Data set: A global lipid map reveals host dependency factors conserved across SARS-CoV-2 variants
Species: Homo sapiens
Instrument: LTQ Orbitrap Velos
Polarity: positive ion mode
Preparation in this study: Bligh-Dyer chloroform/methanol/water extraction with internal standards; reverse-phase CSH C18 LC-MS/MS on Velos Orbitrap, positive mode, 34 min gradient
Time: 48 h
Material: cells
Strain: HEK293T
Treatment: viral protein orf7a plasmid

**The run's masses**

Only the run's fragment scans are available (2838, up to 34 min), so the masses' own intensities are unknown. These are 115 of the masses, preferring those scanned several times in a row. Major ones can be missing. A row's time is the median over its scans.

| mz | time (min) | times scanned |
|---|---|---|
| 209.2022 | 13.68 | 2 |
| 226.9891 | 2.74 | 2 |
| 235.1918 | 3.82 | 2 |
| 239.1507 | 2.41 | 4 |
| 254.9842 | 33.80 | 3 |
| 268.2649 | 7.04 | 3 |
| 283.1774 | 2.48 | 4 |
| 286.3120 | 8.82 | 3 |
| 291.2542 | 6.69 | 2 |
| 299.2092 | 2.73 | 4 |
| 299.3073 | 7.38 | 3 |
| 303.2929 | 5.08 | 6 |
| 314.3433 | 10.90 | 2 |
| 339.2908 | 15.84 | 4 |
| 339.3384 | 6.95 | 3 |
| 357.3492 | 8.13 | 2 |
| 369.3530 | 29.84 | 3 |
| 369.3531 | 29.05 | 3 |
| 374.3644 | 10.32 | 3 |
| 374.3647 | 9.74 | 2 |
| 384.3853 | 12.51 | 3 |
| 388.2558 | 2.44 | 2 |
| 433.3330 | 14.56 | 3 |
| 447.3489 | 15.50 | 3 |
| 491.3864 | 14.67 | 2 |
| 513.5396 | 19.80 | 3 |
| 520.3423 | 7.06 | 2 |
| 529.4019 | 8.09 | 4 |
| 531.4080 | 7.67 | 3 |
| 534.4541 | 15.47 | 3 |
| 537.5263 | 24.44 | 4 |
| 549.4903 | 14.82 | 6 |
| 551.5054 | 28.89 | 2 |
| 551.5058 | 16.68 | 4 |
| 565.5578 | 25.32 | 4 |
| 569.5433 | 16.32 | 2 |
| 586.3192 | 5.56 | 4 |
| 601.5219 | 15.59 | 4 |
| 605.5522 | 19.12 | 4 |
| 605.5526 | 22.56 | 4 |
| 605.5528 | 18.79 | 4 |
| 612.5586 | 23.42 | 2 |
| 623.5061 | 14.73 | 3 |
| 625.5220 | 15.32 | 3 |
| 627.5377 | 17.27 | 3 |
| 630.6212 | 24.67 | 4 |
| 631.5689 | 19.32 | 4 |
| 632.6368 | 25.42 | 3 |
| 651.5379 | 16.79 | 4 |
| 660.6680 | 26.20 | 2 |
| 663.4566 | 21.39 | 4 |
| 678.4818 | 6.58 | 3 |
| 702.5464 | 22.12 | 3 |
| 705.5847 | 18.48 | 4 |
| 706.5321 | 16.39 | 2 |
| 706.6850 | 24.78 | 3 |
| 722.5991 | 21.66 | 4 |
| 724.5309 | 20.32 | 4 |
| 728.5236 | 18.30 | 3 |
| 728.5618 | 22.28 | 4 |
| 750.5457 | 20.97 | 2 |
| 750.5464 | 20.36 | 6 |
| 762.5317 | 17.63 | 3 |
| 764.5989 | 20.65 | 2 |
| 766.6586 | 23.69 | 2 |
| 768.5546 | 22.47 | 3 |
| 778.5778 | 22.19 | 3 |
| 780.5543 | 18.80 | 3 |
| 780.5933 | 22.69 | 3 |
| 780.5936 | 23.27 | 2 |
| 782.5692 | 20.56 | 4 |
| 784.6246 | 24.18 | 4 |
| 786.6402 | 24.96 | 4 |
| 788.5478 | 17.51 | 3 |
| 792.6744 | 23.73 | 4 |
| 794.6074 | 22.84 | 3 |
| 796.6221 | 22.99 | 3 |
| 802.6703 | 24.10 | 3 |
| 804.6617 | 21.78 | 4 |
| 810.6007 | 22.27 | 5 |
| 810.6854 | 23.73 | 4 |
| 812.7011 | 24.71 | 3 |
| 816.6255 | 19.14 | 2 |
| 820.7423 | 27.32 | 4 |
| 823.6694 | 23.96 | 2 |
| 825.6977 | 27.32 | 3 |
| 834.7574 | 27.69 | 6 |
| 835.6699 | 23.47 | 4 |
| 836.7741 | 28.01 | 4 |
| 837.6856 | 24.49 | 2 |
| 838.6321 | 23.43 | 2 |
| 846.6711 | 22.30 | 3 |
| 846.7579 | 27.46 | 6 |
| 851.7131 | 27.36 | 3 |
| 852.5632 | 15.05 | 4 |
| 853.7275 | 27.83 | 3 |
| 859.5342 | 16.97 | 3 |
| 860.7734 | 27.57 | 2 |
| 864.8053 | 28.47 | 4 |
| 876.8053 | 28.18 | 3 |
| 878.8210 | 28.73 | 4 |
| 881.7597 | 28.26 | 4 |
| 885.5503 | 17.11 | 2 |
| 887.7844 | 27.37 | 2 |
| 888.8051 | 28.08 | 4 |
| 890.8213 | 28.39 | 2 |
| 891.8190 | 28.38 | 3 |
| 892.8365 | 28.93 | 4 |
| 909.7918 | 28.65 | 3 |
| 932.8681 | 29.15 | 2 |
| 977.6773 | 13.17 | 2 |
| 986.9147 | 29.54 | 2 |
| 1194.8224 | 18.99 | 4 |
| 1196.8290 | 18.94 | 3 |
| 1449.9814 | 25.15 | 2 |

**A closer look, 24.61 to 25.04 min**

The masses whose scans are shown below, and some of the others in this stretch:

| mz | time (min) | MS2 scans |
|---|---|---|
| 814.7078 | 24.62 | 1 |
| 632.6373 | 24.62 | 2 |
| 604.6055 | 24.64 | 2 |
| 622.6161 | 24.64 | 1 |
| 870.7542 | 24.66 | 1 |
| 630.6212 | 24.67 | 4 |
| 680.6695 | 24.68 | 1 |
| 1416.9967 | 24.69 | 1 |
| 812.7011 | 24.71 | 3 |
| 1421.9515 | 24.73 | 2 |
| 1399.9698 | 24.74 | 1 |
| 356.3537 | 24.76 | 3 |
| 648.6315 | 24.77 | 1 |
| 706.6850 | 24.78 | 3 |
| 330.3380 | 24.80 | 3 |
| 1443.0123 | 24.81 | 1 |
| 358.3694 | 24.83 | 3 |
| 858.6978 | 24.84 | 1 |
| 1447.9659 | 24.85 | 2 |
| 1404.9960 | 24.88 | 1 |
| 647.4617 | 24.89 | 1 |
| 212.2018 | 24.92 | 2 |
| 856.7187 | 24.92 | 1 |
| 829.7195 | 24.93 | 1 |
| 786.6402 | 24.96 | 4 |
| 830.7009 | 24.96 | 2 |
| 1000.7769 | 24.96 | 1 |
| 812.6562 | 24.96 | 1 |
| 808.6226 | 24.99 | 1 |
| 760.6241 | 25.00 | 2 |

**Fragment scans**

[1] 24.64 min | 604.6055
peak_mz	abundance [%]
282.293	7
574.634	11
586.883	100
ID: Likely inorganic or metal-containing ion. (p = 0.80)

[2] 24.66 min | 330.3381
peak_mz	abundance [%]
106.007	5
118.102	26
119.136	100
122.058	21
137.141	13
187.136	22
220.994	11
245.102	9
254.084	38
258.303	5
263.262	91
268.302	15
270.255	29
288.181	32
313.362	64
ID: Tentative composition C20H44NO2+. Some main peaks are unassigned, so the spectrum may be mixed.

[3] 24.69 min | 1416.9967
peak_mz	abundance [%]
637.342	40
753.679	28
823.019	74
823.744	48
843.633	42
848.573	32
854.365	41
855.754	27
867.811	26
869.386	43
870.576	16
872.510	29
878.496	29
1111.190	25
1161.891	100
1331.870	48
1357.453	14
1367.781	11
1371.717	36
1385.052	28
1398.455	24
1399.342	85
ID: Tentatively the lipid CL 68:5 (C77H140O17P2, [M+NH4]+). Some main peaks are unassigned, so the spectrum may be mixed.

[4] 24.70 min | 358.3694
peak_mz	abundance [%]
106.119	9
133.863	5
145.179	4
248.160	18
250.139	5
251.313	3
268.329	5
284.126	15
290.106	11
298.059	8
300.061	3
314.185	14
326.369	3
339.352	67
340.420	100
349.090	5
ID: Composition C22H48NO2+; not identified further.

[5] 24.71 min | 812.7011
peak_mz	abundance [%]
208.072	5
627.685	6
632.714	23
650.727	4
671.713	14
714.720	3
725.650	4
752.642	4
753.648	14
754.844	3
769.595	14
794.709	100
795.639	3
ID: Tentative composition C48H94NO8+. Some main peaks are unassigned, so the spectrum may be mixed.

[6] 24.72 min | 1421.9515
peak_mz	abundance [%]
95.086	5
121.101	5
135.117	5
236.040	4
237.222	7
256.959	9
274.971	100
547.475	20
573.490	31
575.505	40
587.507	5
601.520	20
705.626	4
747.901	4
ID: Appears at about the same time as scan 3, and together they fit one molecule, C77H140O17P2, as [M+NH4]+ there and [M+Na]+ here. So this ion is probably C77H140NaO17P2+.

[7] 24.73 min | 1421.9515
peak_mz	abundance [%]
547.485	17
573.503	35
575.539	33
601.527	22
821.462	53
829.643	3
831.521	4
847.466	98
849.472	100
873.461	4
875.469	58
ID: Comes out with scan 3, and together they fit one molecule, C77H140O17P2, as [M+NH4]+ there and [M+Na]+ here. So this ion is probably C77H140NaO17P2+.

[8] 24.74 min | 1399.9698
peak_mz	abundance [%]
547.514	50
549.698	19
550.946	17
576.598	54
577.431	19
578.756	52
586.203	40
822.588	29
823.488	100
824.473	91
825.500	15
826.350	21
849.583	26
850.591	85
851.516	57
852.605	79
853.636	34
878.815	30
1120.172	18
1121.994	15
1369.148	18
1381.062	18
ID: Tentative composition C77H141O17P2+. Another ion of the same compound would help confirm this. Some main peaks are unassigned, so the spectrum may be mixed.

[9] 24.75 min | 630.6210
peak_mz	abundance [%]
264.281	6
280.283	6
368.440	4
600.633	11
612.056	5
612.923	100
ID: Likely inorganic or metal-containing ion. (p = 0.80)

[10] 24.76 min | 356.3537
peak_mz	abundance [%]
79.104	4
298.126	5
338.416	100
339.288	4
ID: Composition C22H46NO2+; not identified further. Some main peaks are unassigned, so the spectrum may be mixed.

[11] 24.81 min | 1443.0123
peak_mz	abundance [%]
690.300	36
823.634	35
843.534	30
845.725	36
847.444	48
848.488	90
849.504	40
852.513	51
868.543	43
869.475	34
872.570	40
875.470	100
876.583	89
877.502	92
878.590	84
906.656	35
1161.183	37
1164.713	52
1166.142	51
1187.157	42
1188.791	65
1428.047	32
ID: Tentative composition C79H146NO17P2+. Some main peaks are unassigned, so the spectrum may be mixed.

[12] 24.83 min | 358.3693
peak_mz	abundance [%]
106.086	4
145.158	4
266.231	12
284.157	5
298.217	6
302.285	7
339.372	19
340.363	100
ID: Tentative composition C22H48NO2+.

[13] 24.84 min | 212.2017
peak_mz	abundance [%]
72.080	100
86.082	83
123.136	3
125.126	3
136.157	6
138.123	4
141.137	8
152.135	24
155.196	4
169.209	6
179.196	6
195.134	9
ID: Composition C13H26NO+; not identified further. This scan alone may not settle the call. Some main peaks are unassigned, so the spectrum may be mixed.

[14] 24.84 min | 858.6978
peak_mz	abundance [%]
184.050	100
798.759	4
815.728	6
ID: Tentative composition C49H97NO8P+. This scan alone may not settle the call. (p = 0.86)

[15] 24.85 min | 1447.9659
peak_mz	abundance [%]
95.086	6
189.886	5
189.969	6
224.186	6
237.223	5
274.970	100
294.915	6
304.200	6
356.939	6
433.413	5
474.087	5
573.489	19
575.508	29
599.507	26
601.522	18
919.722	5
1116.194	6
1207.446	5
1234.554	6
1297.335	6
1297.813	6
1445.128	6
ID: Tentatively the lipid CL 70:6 (C79H142O17P2, [M+Na]+). Another ion of the same compound would help confirm this. (p = 0.69)

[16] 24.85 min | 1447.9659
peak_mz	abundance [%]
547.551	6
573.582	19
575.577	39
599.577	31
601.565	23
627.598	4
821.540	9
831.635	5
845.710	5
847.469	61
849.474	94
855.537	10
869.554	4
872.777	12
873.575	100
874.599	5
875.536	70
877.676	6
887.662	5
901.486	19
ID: Tentative composition C79H142NaO17P2+. Another ion of the same compound would help confirm this. Some main peaks are unassigned, so the spectrum may be mixed.

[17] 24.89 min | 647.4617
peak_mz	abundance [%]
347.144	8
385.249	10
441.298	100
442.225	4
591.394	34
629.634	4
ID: Composition C42H64O3P+; not identified further. Some main peaks are unassigned, so the spectrum may be mixed.

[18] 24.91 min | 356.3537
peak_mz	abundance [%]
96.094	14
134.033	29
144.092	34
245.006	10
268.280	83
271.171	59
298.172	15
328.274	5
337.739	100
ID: Tentative composition C22H46NO2+. Some main peaks are unassigned, so the spectrum may be mixed.

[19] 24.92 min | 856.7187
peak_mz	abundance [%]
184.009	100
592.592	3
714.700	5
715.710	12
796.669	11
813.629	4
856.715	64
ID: Tentative composition C50H99NO7P+. This scan alone may not settle the call. (p = 0.72)

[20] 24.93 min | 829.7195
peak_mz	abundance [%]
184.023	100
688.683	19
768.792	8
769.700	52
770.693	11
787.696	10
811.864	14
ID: Tentative composition C48H98N2O6P+.

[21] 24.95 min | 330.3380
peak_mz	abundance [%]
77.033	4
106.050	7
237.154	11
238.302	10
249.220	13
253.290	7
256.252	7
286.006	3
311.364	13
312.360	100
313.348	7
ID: Composition C20H44NO2+; not identified further. Some main peaks are unassigned, so the spectrum may be mixed.

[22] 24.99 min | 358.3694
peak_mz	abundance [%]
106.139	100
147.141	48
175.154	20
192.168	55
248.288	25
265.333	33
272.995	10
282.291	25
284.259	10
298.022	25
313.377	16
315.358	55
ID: Tentative composition C22H48NO2+. Some main peaks are unassigned, so the spectrum may be mixed.

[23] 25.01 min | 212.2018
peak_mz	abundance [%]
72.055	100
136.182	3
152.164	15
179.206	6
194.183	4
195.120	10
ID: Tentative composition C13H26NO+.

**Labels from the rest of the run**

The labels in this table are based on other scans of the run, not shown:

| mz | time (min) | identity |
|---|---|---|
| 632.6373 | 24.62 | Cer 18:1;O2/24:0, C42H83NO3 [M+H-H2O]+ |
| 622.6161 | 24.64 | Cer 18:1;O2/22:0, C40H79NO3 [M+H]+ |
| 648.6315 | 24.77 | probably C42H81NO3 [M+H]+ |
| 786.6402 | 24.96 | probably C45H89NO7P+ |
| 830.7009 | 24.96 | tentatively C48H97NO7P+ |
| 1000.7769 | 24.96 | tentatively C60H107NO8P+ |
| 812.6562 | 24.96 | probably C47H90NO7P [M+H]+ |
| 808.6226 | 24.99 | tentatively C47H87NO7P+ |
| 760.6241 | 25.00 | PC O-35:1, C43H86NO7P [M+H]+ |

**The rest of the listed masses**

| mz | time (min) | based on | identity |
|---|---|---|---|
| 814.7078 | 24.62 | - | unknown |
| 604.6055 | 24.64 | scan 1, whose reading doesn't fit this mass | unknown |
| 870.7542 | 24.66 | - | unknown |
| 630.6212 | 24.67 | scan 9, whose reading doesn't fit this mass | unknown |
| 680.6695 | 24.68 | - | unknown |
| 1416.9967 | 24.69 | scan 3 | tentatively CL 68:5, C77H140O17P2 [M+NH4]+ (the spectrum may be mixed) |
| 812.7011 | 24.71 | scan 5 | tentatively C48H94NO8+ (the spectrum may be mixed) |
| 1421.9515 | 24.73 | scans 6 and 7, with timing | probably [M+Na]+ of the molecule that gives 1416.9967 (tentatively CL 68:5) |
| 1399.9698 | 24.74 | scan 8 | tentatively C77H141O17P2+ (the spectrum may be mixed) |
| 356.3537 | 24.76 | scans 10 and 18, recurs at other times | probably C22H46NO2+ (the spectrum may be mixed) (perhaps background, or a peak's tail) |
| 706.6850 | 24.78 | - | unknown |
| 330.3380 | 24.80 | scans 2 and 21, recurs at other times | tentatively C20H44NO2+ (the spectrum may be mixed) (perhaps background, or a peak's tail) |
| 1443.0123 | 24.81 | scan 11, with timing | probably [M+NH4]+ of the molecule that gives 1447.9659 (tentatively CL 70:6) |
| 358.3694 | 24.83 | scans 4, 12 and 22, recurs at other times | probably C22H48NO2+ (perhaps background, or a peak's tail) |
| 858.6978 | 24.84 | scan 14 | tentatively C49H97NO8P+ |
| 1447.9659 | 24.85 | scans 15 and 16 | tentatively CL 70:6, C79H142O17P2 [M+Na]+ |
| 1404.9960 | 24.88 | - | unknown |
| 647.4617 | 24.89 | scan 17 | probably C42H64O3P+ (the spectrum may be mixed) |
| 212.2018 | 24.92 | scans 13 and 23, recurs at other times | probably C13H26NO+ (the spectrum may be mixed) (perhaps background, or a peak's tail) |
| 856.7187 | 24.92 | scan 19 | tentatively C50H99NO7P+ |
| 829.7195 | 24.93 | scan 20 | tentatively C48H98N2O6P+ |

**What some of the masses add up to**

- At 24.69 min, 2 masses probably come from one molecule, tentatively CL 68:5 (C77H140O17P2): 1416.9967 [M+NH4]+ and 1421.9515 [M+Na]+.
- At 24.85 min, 2 masses probably come from one molecule, tentatively CL 70:6 (C79H142O17P2): 1447.9659 [M+Na]+ and 1443.0123 [M+NH4]+.